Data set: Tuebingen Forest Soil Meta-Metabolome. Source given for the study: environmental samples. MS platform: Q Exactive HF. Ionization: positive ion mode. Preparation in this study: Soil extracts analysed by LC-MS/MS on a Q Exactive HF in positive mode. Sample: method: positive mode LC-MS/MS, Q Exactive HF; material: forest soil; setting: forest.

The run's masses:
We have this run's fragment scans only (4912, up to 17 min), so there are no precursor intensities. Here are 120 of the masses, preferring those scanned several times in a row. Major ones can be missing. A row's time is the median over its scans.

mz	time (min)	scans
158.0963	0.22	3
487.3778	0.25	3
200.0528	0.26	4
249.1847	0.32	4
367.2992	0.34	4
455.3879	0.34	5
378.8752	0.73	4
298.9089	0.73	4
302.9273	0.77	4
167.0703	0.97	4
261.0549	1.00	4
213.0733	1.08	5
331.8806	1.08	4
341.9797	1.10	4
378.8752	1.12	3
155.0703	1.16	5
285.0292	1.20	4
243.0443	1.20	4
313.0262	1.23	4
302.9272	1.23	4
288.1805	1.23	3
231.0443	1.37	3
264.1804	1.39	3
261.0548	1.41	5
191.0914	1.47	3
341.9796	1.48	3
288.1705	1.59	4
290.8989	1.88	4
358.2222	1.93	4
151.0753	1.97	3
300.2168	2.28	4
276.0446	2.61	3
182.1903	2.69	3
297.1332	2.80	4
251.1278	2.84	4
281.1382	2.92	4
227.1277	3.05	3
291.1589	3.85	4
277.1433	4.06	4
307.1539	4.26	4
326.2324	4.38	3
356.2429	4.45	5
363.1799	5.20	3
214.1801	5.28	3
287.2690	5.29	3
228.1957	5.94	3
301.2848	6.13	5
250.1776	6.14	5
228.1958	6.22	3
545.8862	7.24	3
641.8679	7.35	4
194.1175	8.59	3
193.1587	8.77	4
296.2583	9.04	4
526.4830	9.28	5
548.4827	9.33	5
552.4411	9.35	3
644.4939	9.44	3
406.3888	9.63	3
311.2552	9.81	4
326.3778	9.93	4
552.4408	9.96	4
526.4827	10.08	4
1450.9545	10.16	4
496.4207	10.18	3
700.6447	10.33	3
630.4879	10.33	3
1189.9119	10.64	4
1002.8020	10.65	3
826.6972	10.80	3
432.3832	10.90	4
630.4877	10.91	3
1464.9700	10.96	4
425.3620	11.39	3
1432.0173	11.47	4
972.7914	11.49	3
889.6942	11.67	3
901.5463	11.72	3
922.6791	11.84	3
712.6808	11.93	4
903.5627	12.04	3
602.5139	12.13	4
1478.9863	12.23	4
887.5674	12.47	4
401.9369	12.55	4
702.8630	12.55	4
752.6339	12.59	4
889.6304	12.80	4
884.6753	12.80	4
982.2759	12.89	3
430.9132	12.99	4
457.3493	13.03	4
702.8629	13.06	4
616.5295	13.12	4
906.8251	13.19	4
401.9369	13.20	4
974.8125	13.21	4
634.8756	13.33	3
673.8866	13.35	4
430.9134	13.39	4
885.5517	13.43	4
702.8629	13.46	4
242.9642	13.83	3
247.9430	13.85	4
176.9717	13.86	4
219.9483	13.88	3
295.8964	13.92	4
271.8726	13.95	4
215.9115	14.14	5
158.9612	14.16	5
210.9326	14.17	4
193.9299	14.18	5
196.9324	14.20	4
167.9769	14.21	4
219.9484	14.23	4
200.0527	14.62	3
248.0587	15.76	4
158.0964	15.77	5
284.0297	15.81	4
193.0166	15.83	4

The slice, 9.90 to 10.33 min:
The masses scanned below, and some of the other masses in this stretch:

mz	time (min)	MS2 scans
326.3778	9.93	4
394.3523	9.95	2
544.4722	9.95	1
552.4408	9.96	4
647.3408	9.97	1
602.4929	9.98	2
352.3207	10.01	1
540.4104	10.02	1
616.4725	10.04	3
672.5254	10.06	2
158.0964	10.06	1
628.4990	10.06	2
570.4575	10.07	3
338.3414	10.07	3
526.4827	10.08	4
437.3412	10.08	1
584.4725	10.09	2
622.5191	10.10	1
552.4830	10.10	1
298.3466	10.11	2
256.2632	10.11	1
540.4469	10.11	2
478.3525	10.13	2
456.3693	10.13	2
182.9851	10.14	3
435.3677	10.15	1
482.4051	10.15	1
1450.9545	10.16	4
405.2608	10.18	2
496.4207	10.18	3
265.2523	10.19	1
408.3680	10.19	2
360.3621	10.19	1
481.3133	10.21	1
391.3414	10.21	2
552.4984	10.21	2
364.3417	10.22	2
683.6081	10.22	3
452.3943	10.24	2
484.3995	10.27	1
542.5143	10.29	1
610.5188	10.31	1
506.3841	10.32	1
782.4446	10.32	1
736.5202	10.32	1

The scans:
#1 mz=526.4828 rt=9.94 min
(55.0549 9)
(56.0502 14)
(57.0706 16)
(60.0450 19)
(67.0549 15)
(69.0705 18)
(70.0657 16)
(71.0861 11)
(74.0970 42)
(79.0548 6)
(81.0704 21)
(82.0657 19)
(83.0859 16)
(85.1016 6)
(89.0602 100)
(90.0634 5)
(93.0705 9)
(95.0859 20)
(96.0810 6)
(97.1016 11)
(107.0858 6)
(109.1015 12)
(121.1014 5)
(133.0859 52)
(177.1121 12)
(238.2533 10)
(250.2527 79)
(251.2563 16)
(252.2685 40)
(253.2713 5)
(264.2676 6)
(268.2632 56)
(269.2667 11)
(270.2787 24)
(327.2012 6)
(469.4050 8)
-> The ion is C32H64NO4+.
Peaks:
270.2787 = C17H36NO+
268.2632 = C17H34NO+
252.2685 = C17H34N+
250.2527 = C17H32N+
238.2533 = C16H32N+
109.1015 = C8H13+
107.0858 = C8H11+
97.1016 = C7H13+
96.0810 = C6H10N+
95.0859 = C7H11+
93.0705 = C7H9+
85.1016 = C6H13+
83.0859 = C6H11+
82.0657 = C5H8N+
81.0704 = C6H9+
79.0548 = C6H7+
74.0970 = C4H12N+
71.0861 = C5H11+
70.0657 = C4H8N+
69.0705 = C5H9+
67.0549 = C5H7+
60.0450 = C2H6NO+
57.0706 = C4H9+
56.0502 = C3H6N+
55.0549 = C4H7+

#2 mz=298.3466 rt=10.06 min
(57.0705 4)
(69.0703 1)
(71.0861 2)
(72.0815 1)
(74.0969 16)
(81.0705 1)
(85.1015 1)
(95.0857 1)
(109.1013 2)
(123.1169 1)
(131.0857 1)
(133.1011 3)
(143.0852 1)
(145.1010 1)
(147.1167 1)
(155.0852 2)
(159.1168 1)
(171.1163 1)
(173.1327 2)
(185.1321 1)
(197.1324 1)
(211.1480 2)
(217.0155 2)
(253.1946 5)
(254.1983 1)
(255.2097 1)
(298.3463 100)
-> The ion is C20H44N+. Class: Organonitrogen compounds.
Peaks:
298.3463 = C20H44N+ (precursor)
85.1015 = C6H13+
74.0969 = C4H12N+
72.0815 = C4H10N+
71.0861 = C5H11+
69.0703 = C5H9+
57.0705 = C4H9+

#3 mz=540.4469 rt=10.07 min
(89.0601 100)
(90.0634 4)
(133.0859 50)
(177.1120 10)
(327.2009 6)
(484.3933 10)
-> Likely formula C28H58O8 ([M+NH4]+, ion C28H62NO8+). Class: Organooxygen compounds.
Ranked candidates for C28H58O8 [M+NH4]+:
CCCCCCCCCCCCCCOCCOCCOCCOCCOCCOCCOCCO, p=0.38
CCCCCCCCCCCCC(C)OCCOCCOCCOCCOCCOCCOCCO (in silico), p=0.08
other, p=0.54

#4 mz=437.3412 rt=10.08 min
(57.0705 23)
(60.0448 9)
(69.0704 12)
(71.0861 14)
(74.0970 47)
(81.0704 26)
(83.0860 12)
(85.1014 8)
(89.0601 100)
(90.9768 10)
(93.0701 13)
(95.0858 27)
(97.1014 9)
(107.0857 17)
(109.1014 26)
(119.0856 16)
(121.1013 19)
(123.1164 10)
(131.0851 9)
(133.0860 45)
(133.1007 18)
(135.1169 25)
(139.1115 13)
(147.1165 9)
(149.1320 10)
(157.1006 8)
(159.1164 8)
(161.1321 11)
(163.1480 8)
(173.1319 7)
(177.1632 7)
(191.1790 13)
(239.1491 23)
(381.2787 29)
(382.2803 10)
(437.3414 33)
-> Best ion formula, uncertain: C30H45O2+.
Peaks:
437.3414 = C30H45O2+ (precursor)
381.2787 = C26H37O2+ loss of C4H8
191.1790 = C14H23+
177.1632 = C13H21+
173.1319 = C13H17+
163.1480 = C12H19+
161.1321 = C12H17+
159.1164 = C12H15+
157.1006 = C12H13+
149.1320 = C11H17+
147.1165 = C11H15+
139.1115 = C9H15O+
135.1169 = C10H15+
131.0851 = C10H11+
123.1164 = C9H15+
119.0856 = C9H11+
109.1014 = C8H13+
107.0857 = C8H11+
97.1014 = C7H13+
95.0858 = C7H11+
93.0701 = C7H9+
85.1014 = C6H13+
83.0860 = C6H11+
81.0704 = C6H9+
71.0861 = C5H11+
69.0704 = C5H9+
57.0705 = C4H9+

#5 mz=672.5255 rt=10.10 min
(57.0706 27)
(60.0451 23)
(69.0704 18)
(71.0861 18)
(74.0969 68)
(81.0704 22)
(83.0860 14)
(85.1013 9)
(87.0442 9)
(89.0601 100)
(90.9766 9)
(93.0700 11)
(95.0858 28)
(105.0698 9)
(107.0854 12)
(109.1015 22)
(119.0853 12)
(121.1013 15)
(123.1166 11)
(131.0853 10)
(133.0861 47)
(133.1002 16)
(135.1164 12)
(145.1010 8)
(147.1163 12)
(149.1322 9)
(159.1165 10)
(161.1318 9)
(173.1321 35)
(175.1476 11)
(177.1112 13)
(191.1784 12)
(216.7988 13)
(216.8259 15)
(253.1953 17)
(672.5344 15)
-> Best ion formula, uncertain: C34H74NO11+. This scan alone may not settle the call.
Peaks:
672.5344 = C34H74NO11+ (precursor)
253.1953 = C19H25+
175.1476 = C13H19+
173.1321 = C13H17+
159.1165 = C12H15+
149.1322 = C11H17+
147.1163 = C11H15+
145.1010 = C11H13+
135.1164 = C10H15+
131.0853 = C10H11+
123.1166 = C9H15+
119.0853 = C9H11+
109.1015 = C8H13+
107.0854 = C8H11+
105.0698 = C8H9+
95.0858 = C7H11+
93.0700 = C7H9+
89.0601 = C4H9O2+
87.0442 = C4H7O2+
85.1013 = C6H13+
83.0860 = C6H11+
81.0704 = C6H9+
71.0861 = C5H11+
69.0704 = C5H9+
57.0706 = C4H9+

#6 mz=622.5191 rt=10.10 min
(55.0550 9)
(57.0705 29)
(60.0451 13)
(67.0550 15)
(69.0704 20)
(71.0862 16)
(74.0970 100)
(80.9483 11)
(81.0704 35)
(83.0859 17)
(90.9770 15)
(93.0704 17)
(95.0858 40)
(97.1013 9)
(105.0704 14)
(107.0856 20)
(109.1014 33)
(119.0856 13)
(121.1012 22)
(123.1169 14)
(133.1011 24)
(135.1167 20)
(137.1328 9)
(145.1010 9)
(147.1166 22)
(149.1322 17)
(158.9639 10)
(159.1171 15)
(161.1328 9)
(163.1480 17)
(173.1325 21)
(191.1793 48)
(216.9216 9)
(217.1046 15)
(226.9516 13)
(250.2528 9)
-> Ranked ion formulas (unconfirmed): C41H68NO3+, score 0.71. Assuming C41H68NO3+: fragments: 250.2528 C17H32N+, 191.1793 C14H23+, 173.1325 C13H17+, 163.1480 C12H19+, 161.1328 C12H17+, 159.1171 C12H15+, 149.1322 C11H17+, 147.1166 C11H15+, 145.1010 C11H13+, 137.1328 C10H17+, 135.1167 C10H15+, 123.1169 C9H15+, 119.0856 C9H11+, 109.1014 C8H13+, 107.0856 C8H11+, 105.0704 C8H9+, 97.1013 C7H13+, 95.0858 C7H11+, 93.0704 C7H9+, 83.0859 C6H11+, 81.0704 C6H9+, 74.0970 C4H12N+, 71.0862 C5H11+, 69.0704 C5H9+, 67.0550 C5H7+, 60.0451 C2H6NO+, 57.0705 C4H9+, 55.0550 C4H7+. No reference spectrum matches.

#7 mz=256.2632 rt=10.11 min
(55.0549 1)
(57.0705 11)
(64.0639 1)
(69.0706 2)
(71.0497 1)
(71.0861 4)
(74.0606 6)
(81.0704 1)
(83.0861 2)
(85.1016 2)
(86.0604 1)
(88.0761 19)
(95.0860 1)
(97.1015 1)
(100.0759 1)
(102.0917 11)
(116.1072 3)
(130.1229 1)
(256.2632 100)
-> The ion is C16H34NO+. Class: Fatty Acyls. May be an in-source fragment.
Peaks:
256.2632 = C16H34NO+ (precursor)
130.1229 = C7H16NO+
116.1072 = C6H14NO+
102.0917 = C5H12NO+
100.0759 = C5H10NO+
97.1015 = C7H13+
95.0860 = C7H11+
88.0761 = C4H10NO+
86.0604 = C4H8NO+
85.1016 = C6H13+
83.0861 = C6H11+
81.0704 = C6H9+
74.0606 = C3H8NO+
71.0861 = C5H11+
71.0497 = C4H7O+
69.0706 = C5H9+
57.0705 = C4H9+
55.0549 = C4H7+

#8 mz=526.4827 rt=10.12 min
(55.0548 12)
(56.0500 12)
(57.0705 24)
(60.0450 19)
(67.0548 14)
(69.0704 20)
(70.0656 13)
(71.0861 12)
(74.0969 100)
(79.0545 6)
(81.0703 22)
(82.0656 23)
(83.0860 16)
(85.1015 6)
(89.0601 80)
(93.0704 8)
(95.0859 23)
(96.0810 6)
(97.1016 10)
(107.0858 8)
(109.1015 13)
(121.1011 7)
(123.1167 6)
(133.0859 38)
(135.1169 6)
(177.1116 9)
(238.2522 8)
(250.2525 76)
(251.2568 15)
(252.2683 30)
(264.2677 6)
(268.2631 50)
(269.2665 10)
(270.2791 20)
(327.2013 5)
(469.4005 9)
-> The ion is C32H64NO4+.
Peaks:
270.2791 = C17H36NO+
268.2631 = C17H34NO+
252.2683 = C17H34N+
250.2525 = C17H32N+
135.1169 = C10H15+
123.1167 = C9H15+
109.1015 = C8H13+
107.0858 = C8H11+
97.1016 = C7H13+
96.0810 = C6H10N+
95.0859 = C7H11+
93.0704 = C7H9+
85.1015 = C6H13+
83.0860 = C6H11+
82.0656 = C5H8N+
81.0703 = C6H9+
79.0545 = C6H7+
74.0969 = C4H12N+
71.0861 = C5H11+
70.0656 = C4H8N+
69.0704 = C5H9+
67.0548 = C5H7+
60.0450 = C2H6NO+
57.0705 = C4H9+
56.0500 = C3H6N+
55.0548 = C4H7+

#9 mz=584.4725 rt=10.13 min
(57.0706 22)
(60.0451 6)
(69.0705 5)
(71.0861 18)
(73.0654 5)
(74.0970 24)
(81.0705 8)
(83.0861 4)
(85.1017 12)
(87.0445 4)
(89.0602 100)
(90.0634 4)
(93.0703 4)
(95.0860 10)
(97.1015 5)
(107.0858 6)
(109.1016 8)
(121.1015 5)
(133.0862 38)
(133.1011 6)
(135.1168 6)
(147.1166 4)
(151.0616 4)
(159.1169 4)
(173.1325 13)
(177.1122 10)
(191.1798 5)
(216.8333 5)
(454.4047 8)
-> The ion is C30H66NO9+.
Peaks:
191.1798 = C14H23+
177.1122 = C8H17O4+
173.1325 = C13H17+
159.1169 = C12H15+
147.1166 = C11H15+
135.1168 = C10H15+
109.1016 = C8H13+
107.0858 = C8H11+
97.1015 = C7H13+
95.0860 = C7H11+
93.0703 = C7H9+
89.0602 = C4H9O2+
87.0445 = C4H7O2+
85.1017 = C6H13+
83.0861 = C6H11+
81.0705 = C6H9+
73.0654 = C4H9O+
71.0861 = C5H11+
69.0705 = C5H9+
57.0706 = C4H9+

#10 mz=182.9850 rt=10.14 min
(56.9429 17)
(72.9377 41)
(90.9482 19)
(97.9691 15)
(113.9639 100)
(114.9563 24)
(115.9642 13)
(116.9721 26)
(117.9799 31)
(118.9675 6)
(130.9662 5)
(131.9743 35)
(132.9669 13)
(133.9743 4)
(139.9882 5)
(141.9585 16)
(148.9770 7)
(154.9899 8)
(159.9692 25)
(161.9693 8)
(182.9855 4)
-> Reads as inorganic or metal-containing ion.

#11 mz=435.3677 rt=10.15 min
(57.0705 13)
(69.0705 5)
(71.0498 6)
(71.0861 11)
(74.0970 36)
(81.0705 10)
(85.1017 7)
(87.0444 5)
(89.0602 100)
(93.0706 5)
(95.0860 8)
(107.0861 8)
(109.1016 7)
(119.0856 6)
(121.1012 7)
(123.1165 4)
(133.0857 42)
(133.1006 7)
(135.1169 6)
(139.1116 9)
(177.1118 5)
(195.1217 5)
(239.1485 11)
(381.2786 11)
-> Likely formula C24H50O6 ([M+H]+, ion C24H51O6+). Class: Organooxygen compounds.
Peaks:
239.1485 = C10H23O6+
139.1116 = C9H15O+
135.1169 = C10H15+
123.1165 = C9H15+
119.0856 = C9H11+
109.1016 = C8H13+
107.0861 = C8H11+
95.0860 = C7H11+
93.0706 = C7H9+
87.0444 = C4H7O2+
85.1017 = C6H13+
81.0705 = C6H9+
71.0861 = C5H11+
71.0498 = C4H7O+
69.0705 = C5H9+
57.0705 = C4H9+
Ranked candidates for C24H50O6 [M+H]+:
CCCCCCCCCCCCCCOCCOCCOCCOCCOCCO, p=0.52
CCCCCCCCCCCCC(C)OCCOCCOCCOCCOCCO (in silico), p=0.03
other, p=0.45

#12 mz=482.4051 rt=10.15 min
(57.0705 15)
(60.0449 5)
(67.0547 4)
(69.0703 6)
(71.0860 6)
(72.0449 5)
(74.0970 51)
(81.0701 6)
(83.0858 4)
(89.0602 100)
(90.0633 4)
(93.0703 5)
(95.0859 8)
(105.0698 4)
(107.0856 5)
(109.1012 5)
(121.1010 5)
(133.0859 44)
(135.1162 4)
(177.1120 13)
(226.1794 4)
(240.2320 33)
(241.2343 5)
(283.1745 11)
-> The ion is C25H56NO7+. Class: Organooxygen compounds.
Peaks:
240.2320 = C15H30NO+
135.1162 = C10H15+
109.1012 = C8H13+
107.0856 = C8H11+
105.0698 = C8H9+
95.0859 = C7H11+
93.0703 = C7H9+
83.0858 = C6H11+
81.0701 = C6H9+
71.0860 = C5H11+
69.0703 = C5H9+
67.0547 = C5H7+
57.0705 = C4H9+

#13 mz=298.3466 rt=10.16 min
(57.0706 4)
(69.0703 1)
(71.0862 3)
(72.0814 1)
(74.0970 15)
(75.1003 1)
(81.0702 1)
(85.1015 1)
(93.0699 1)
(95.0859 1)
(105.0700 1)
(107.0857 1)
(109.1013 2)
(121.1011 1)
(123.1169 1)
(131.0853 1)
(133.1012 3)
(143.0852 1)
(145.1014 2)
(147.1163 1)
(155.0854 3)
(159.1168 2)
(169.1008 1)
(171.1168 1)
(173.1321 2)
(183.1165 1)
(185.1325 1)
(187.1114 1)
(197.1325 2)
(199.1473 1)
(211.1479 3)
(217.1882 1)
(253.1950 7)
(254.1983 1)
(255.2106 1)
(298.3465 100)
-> The ion is C20H44N+.

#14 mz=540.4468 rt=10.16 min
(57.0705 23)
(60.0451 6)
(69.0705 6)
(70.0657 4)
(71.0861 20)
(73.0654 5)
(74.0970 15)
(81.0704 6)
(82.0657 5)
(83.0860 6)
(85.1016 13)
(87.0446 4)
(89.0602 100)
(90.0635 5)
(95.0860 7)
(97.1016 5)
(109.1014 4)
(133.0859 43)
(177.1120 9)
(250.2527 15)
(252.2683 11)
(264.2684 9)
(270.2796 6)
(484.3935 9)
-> Likely formula C28H58O8 ([M+NH4]+, ion C28H62NO8+). Class: Organooxygen compounds.
Peaks:
270.2796 = C17H36NO+
264.2684 = C18H34N+
252.2683 = C17H34N+
250.2527 = C17H32N+
109.1014 = C8H13+
97.1016 = C7H13+
95.0860 = C7H11+
87.0446 = C4H7O2+
85.1016 = C6H13+
83.0860 = C6H11+
81.0704 = C6H9+
73.0654 = C4H9O+
71.0861 = C5H11+
69.0705 = C5H9+
57.0705 = C4H9+
Ranked candidates for C28H58O8 [M+NH4]+:
CCCCCCCCCCCCCCOCCOCCOCCOCCOCCOCCOCCO, p=0.53
other, p=0.47

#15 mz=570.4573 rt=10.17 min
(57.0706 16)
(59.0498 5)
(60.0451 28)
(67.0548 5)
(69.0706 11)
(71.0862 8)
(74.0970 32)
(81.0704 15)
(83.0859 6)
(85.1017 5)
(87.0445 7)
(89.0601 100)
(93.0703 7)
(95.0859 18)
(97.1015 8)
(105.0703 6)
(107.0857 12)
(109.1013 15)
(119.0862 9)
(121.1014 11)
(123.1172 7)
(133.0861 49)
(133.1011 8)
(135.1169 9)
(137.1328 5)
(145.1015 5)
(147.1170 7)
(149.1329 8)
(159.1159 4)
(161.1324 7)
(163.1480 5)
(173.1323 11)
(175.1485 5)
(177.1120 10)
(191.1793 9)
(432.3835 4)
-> Best ion formula, uncertain: C29H64NO9+. Class: Organooxygen compounds. This scan alone may not settle the call.
Peaks:
191.1793 = C14H23+
177.1120 = C8H17O4+
175.1485 = C13H19+
173.1323 = C13H17+
163.1480 = C12H19+
161.1324 = C12H17+
149.1329 = C11H17+
147.1170 = C11H15+
145.1015 = C11H13+
137.1328 = C10H17+
135.1169 = C10H15+
123.1172 = C9H15+
119.0862 = C9H11+
109.1013 = C8H13+
107.0857 = C8H11+
105.0703 = C8H9+
97.1015 = C7H13+
95.0859 = C7H11+
93.0703 = C7H9+
89.0601 = C4H9O2+
87.0445 = C4H7O2+
85.1017 = C6H13+
83.0859 = C6H11+
81.0704 = C6H9+
71.0862 = C5H11+
69.0706 = C5H9+
67.0548 = C5H7+
59.0498 = C3H7O+
57.0706 = C4H9+

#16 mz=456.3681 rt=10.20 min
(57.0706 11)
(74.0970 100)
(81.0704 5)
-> Best ion formula, uncertain: C26H50NO5+.
Peaks:
81.0704 = C6H9+
74.0970 = C4H12N+
57.0706 = C4H9+

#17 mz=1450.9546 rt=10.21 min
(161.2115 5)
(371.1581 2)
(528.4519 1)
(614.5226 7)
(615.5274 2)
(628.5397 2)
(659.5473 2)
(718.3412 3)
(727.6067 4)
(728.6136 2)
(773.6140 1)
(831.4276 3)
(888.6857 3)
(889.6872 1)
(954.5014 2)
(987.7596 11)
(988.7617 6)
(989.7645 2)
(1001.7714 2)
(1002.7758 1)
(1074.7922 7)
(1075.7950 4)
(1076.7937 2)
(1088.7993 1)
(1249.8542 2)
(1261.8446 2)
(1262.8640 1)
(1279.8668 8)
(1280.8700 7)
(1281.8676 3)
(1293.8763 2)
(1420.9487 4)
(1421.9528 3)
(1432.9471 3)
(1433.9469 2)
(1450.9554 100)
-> Precursor loses H2O to 1432.9471, CH2O to 1420.9487. No formula scored well. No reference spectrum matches.

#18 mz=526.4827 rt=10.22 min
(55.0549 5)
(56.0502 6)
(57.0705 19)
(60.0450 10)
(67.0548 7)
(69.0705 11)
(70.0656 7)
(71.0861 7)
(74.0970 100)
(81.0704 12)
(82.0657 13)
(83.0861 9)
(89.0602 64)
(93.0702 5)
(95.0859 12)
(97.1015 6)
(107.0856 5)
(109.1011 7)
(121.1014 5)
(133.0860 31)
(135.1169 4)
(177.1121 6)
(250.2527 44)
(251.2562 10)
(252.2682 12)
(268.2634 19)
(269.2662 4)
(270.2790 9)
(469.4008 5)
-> Best ion formula, uncertain: C32H64NO4+.
Peaks:
270.2790 = C17H36NO+
268.2634 = C17H34NO+
252.2682 = C17H34N+
250.2527 = C17H32N+
135.1169 = C10H15+
109.1011 = C8H13+
107.0856 = C8H11+
97.1015 = C7H13+
95.0859 = C7H11+
93.0702 = C7H9+
83.0861 = C6H11+
81.0704 = C6H9+
71.0861 = C5H11+
69.0705 = C5H9+
67.0548 = C5H7+
57.0705 = C4H9+
55.0549 = C4H7+

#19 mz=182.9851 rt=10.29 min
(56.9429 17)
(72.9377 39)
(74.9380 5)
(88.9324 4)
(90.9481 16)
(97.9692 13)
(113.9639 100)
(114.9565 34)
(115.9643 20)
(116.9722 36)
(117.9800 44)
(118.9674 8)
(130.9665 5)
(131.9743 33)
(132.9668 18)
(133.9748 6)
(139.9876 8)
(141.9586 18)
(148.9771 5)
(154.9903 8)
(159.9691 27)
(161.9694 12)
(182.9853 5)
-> Reads as inorganic or metal-containing ion.

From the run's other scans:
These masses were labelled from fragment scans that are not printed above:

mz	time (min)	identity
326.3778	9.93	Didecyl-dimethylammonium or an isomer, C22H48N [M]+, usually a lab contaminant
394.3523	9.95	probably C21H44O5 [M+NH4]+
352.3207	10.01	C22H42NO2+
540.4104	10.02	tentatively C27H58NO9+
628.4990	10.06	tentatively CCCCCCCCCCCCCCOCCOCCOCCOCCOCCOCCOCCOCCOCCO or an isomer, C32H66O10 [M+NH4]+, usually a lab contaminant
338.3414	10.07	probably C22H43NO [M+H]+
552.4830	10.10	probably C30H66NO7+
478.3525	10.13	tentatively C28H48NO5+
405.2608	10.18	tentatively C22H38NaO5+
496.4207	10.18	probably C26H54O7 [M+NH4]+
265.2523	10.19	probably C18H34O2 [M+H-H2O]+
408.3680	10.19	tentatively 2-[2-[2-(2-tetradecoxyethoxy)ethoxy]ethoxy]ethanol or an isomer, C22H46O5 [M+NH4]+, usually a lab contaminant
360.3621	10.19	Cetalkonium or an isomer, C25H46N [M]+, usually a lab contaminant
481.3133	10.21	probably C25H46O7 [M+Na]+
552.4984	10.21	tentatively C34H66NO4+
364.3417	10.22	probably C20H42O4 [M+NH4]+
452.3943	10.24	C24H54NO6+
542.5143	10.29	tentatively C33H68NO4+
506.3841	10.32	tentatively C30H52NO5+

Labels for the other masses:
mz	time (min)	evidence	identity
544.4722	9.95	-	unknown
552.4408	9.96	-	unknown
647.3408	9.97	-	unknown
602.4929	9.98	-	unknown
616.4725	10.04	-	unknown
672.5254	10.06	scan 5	tentatively C34H74NO11+
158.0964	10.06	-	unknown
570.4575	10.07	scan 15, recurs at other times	tentatively C29H64NO9+ (perhaps background, or a peak's tail)
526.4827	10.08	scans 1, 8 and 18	C32H64NO4+
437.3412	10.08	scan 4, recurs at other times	tentatively C30H45O2+ (perhaps background, or a peak's tail)
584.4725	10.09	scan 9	C30H66NO9+
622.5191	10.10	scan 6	unknown
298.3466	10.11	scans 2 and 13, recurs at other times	C20H44N+ (perhaps background, or a peak's tail)
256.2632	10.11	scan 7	C16H34NO+
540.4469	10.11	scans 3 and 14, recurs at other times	probably C28H58O8 [M+NH4]+ (perhaps background, or a peak's tail)
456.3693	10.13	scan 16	tentatively C26H50NO5+
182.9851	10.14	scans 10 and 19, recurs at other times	probably an inorganic or metal-containing ion (perhaps background, or a peak's tail)
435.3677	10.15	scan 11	probably C24H50O6 [M+H]+
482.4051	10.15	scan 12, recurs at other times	C25H56NO7+ (perhaps background, or a peak's tail)
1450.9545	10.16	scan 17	unknown
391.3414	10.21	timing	probably [M+H]+ of the molecule that gives 408.3680 (C22H46O5), usually a lab contaminant
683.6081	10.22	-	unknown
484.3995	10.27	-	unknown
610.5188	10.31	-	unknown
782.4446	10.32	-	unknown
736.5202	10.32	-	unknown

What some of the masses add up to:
- At 10.19 min, 2 masses probably come from one molecule, tentatively 2-[2-[2-(2-tetradecoxyethoxy)ethoxy]ethoxy]ethanol or an isomer (C22H46O5), usually a lab contaminant: 408.3680 [M+NH4]+ and 391.3414 [M+H]+.